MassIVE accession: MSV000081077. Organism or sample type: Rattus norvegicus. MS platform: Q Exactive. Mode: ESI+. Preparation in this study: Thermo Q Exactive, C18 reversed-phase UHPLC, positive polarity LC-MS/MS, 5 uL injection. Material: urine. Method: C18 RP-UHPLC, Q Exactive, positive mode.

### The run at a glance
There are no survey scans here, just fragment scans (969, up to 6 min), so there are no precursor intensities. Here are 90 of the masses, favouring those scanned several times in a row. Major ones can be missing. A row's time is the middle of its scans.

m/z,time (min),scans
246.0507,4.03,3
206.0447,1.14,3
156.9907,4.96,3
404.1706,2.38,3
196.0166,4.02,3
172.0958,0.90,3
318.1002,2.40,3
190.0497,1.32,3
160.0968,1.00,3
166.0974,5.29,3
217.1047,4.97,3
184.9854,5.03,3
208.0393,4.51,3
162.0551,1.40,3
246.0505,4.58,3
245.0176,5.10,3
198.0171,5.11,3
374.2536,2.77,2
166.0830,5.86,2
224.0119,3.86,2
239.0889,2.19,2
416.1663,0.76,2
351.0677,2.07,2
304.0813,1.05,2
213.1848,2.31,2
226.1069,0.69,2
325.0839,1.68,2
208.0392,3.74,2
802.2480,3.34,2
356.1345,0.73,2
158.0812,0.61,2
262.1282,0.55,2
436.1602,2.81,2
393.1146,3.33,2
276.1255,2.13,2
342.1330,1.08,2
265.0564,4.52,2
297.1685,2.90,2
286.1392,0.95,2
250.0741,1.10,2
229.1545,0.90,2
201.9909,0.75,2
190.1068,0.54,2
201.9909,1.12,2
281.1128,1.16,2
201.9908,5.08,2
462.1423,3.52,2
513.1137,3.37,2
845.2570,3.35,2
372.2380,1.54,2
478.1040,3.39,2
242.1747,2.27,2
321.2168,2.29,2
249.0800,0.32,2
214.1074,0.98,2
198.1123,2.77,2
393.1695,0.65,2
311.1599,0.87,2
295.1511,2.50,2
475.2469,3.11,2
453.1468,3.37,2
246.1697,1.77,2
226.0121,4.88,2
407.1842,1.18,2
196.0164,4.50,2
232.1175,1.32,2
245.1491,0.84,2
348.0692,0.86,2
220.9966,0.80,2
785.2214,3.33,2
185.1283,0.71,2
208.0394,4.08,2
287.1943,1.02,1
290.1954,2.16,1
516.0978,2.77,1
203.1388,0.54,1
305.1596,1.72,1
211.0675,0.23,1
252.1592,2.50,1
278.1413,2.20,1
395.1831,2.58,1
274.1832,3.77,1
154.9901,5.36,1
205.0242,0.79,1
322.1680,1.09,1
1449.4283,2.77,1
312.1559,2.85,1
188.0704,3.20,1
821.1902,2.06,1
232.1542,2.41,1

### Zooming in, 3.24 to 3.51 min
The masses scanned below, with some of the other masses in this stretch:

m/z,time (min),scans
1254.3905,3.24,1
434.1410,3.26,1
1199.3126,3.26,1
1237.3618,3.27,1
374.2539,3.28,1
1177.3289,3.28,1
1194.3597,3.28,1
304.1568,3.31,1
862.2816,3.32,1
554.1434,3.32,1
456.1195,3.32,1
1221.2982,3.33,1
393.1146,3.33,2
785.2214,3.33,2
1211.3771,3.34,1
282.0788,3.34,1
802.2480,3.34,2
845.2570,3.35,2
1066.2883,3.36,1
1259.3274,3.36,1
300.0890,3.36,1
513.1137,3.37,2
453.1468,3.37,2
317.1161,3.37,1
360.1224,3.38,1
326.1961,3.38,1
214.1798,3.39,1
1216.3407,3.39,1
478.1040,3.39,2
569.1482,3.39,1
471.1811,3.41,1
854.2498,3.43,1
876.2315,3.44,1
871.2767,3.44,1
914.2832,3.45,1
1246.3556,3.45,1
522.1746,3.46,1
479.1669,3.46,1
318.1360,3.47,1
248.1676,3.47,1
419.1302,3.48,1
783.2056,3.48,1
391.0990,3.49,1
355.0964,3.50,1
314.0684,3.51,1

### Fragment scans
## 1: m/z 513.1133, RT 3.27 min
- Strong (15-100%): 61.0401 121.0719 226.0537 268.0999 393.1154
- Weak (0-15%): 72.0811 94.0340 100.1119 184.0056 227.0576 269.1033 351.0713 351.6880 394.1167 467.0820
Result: Low-mass fragments fit 100.1119 C6H14N+, 72.0811 C4H10N+.

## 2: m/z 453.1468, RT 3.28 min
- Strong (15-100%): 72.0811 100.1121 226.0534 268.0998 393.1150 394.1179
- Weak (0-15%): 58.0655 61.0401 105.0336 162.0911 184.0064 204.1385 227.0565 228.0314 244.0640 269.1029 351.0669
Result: Low-mass fragments fit 100.1121 C6H14N+, 72.0811 C4H10N+.

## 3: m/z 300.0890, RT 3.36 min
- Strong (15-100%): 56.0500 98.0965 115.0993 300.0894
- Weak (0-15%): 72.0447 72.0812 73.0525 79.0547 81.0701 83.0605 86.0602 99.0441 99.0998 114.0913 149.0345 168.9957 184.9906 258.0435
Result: Composition C13H18NO5S+; not identified further. Another ion of the same compound would help confirm this. Confidence 0.91.
Assigned peaks:
56.0500 = C3H6N+
72.0447 = C3H6NO+
72.0812 = C4H10N+
81.0701 = C6H9+
86.0602 = C4H8NO+
98.0965 = C6H12N+
114.0913 = C6H12NO+
168.9957 = C7H5O3S+
258.0435 = C10H12NO5S+
300.0894 = C13H18NO5S+ (precursor)

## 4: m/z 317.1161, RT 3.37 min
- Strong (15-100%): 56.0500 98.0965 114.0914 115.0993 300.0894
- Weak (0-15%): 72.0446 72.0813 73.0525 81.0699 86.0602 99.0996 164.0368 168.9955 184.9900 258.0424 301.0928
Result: Ion C13H21N2O5S+, likely [M+NH4]+ of C13H17NO5S; structure open. Confidence 0.91. Likely class: Benzene and substituted derivatives.
Structure candidates for C13H17NO5S [M+NH4]+, most likely first:
4-[2-oxopropyl(propyl)sulfamoyl]benzoic acid, CCCN(CC(C)=O)S(=O)(=O)c1ccc(C(=O)O)cc1: 0.33
none of these: 0.67
Assigned peaks:
56.0500 = C3H6N+
72.0446 = C3H6NO+
81.0699 = C6H9+
98.0965 = C6H12N+
114.0914 = C6H12NO+
168.9955 = C7H5O3S+
258.0424 = C10H12NO5S+
300.0894 = C13H18NO5S+

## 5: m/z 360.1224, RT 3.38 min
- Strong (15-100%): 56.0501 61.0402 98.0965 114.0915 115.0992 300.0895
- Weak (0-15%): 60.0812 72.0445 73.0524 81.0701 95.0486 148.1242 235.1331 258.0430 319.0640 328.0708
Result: Tentative formulas, best first: C14H22N3O6S+, score 0.11. Low-mass fragments fit 114.0915 C6H12NO+, 98.0965 C6H12N+, 81.0701 C6H9+, 60.0812 C3H10N+, 56.0501 C3H6N+.

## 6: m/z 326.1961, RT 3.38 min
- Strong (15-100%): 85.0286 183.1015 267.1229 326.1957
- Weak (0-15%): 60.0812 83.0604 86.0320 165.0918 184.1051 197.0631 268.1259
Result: acylcarnitine; CAR 10:3;O; C17H27NO5; [M+H]+.
Assigned peaks:
85.0286 = C4H5O2+
165.0918 = C10H13O2+
183.1015 = C10H15O3+
267.1229 = C14H19O5+
326.1957 = C17H28NO5+ (precursor)

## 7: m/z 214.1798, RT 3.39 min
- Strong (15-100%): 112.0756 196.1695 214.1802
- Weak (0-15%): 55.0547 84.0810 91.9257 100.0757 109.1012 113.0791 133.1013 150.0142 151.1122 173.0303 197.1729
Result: Ion C12H24NO2+, likely [M+H]+ of C12H23NO2; structure open. Confidence 0.97.
Assigned peaks:
55.0547 = C4H7+
84.0810 = C5H10N+
100.0757 = C5H10NO+
109.1012 = C8H13+
112.0756 = C6H10NO+
133.1013 = C10H13+
196.1695 = C12H22NO+
214.1802 = C12H24NO2+ (precursor)

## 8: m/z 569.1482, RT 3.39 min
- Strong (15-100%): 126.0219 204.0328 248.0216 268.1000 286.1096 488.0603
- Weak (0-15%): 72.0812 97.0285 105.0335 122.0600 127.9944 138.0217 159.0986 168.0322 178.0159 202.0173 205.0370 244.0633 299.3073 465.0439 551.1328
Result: Low-mass fragments fit 97.0285 C5H5O2+, 72.0812 C4H10N+.

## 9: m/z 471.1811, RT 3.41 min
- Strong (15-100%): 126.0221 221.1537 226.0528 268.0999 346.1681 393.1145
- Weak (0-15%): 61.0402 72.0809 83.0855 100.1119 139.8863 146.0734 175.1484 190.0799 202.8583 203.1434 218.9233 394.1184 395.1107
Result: Low-mass fragments fit 100.1119 C6H14N+, 83.0855 C6H11+, 72.0809 C4H10N+.

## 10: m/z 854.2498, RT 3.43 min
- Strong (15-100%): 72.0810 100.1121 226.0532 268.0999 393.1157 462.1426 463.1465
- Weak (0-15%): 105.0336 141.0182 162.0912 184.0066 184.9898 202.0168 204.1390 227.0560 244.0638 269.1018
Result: Low-mass fragments fit 100.1121 C6H14N+, 72.0810 C4H10N+.

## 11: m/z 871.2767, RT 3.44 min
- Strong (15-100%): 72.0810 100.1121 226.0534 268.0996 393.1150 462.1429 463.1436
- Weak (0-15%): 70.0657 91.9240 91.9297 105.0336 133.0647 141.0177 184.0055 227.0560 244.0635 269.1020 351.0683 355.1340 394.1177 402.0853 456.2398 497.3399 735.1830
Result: Low-mass fragments fit 100.1121 C6H14N+, 72.0810 C4H10N+.

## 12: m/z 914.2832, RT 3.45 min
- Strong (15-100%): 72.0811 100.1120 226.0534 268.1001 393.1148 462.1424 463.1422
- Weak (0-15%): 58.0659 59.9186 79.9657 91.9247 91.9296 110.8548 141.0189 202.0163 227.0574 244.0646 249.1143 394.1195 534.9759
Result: Low-mass fragments fit 141.0189 C6H5O4+, 100.1120 C6H14N+, 72.0811 C4H10N+.

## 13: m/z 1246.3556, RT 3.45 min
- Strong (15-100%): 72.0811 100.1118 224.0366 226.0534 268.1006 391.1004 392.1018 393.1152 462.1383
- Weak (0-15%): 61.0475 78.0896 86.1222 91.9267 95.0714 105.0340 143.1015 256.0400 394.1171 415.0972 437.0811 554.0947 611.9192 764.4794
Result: Low-mass fragments fit 100.1118 C6H14N+, 72.0811 C4H10N+.

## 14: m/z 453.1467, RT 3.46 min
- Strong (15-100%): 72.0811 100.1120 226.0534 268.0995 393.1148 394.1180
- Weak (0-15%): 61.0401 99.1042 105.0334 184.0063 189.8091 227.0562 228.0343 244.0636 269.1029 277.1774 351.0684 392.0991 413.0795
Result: Low-mass fragments fit 100.1120 C6H14N+, 72.0811 C4H10N+.

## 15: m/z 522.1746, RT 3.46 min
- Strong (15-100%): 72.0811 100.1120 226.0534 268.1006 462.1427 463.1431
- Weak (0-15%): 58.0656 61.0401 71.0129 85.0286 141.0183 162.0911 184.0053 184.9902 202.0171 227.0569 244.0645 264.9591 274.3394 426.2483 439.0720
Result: Tentative formulas, best first: C20H32N3O11S+, score 0.17. Low-mass fragments fit 100.1120 C6H14N+, 72.0811 C4H10N+.

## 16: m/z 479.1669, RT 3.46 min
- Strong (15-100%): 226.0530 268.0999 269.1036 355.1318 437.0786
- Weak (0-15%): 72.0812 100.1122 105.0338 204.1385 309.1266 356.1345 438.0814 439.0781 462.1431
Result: Likely CCCN(CCC)S(=O)(=O)c1ccc(C(=O)Nc2sc3c(c2C(=O)OCC)CCC3)cc1 (C23H30N2O5S2, [M+H]+). Confidence 0.70. Likely class: Benzene and substituted derivatives.
Structure candidates for C23H30N2O5S2 [M+H]+, most likely first:
CCCN(CCC)S(=O)(=O)c1ccc(C(=O)Nc2sc3c(c2C(=O)OCC)CCC3)cc1: 0.70
none of these: 0.30
Assigned peaks:
72.0812 = C4H10N+
100.1122 = C6H14N+ from *N(CCC)CCC
105.0338 = C7H5O+ benzoyl
204.1385 = C13H18NO+
226.0530 = C10H12NO3S+
268.0999 = C13H18NO3S+ from *C(=O)c1ccc(S(=O)(=O)N(CCC)CCC)cc1
355.1318 = C16H23N2O5S+

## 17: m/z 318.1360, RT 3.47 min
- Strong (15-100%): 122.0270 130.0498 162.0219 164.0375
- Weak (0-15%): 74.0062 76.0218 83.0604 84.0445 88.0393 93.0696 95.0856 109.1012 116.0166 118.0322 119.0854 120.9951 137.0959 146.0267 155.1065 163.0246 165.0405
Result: Best ion formula, uncertain: C14H24NO5S+. Confidence 0.53.
Assigned peaks:
76.0218 = C2H6NS+
84.0445 = C4H6NO+
95.0856 = C7H11+
109.1012 = C8H13+
116.0166 = C4H6NOS+
118.0322 = C4H8NOS+
119.0854 = C9H11+
120.9951 = C3H5O3S+
122.0270 = C3H8NO2S+
130.0498 = C5H8NO3+
137.0959 = C9H13O+
146.0267 = C5H8NO2S+
155.1065 = C9H15O2+
162.0219 = C5H8NO3S+
164.0375 = C5H10NO3S+

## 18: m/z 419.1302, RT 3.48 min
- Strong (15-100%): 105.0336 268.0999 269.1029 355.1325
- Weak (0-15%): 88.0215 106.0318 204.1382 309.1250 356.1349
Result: Tentative formulas, best first: C17H27N2O6S2+, score 0.28; C20H24ClN4O2S+, score 0.11.

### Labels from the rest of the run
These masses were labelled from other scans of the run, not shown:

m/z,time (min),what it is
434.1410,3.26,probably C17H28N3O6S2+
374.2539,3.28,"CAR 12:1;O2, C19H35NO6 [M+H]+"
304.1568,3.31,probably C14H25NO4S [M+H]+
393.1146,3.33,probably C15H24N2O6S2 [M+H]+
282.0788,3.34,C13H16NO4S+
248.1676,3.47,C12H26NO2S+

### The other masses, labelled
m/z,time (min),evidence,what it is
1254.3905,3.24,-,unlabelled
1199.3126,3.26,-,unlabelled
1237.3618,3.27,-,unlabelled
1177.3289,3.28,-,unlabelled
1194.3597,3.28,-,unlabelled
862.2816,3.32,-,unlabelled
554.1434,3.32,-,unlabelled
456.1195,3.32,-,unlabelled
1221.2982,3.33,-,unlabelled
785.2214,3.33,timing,probably [2M+H]+ of the molecule that gives 393.1146 (C15H24N2O6S2)
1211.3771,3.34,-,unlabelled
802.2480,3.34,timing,probably [2M+NH4]+ of the molecule that gives 393.1146 (C15H24N2O6S2)
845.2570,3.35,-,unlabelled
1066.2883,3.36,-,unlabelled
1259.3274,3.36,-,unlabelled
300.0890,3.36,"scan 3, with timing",probably [M+H]+ of the molecule that gives 317.1161 (C13H17NO5S)
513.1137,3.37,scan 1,unlabelled
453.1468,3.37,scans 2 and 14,unlabelled
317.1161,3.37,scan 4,probably C13H17NO5S [M+NH4]+
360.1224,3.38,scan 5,unlabelled
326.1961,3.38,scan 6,"CAR 10:3;O, C17H27NO5 [M+H]+"
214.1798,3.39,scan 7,probably C12H23NO2 [M+H]+
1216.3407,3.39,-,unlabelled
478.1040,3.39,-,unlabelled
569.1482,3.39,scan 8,unlabelled
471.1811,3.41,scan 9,unlabelled
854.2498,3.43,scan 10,unlabelled
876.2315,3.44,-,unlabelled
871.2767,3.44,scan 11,unlabelled
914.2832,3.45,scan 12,unlabelled
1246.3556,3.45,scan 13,unlabelled
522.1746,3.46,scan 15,unlabelled
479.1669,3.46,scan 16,"likely CCCN(CCC)S(=O)(=O)c1ccc(C(=O)Nc2sc3c(c2C(=O)OCC)CCC3)cc1, C23H30N2O5S2 [M+H]+"
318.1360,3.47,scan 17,tentatively C14H24NO5S+
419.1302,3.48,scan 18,unlabelled
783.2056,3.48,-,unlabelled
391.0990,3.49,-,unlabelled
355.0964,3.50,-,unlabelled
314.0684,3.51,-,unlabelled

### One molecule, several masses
- At 3.33 min, 3 masses probably come from one molecule, C15H24N2O6S2: 393.1146 [M+H]+, 785.2214 [2M+H]+ and 802.2480 [2M+NH4]+.
- At 3.37 min, 2 masses probably come from one molecule, C13H17NO5S: 317.1161 [M+NH4]+ and 300.0890 [M+H]+.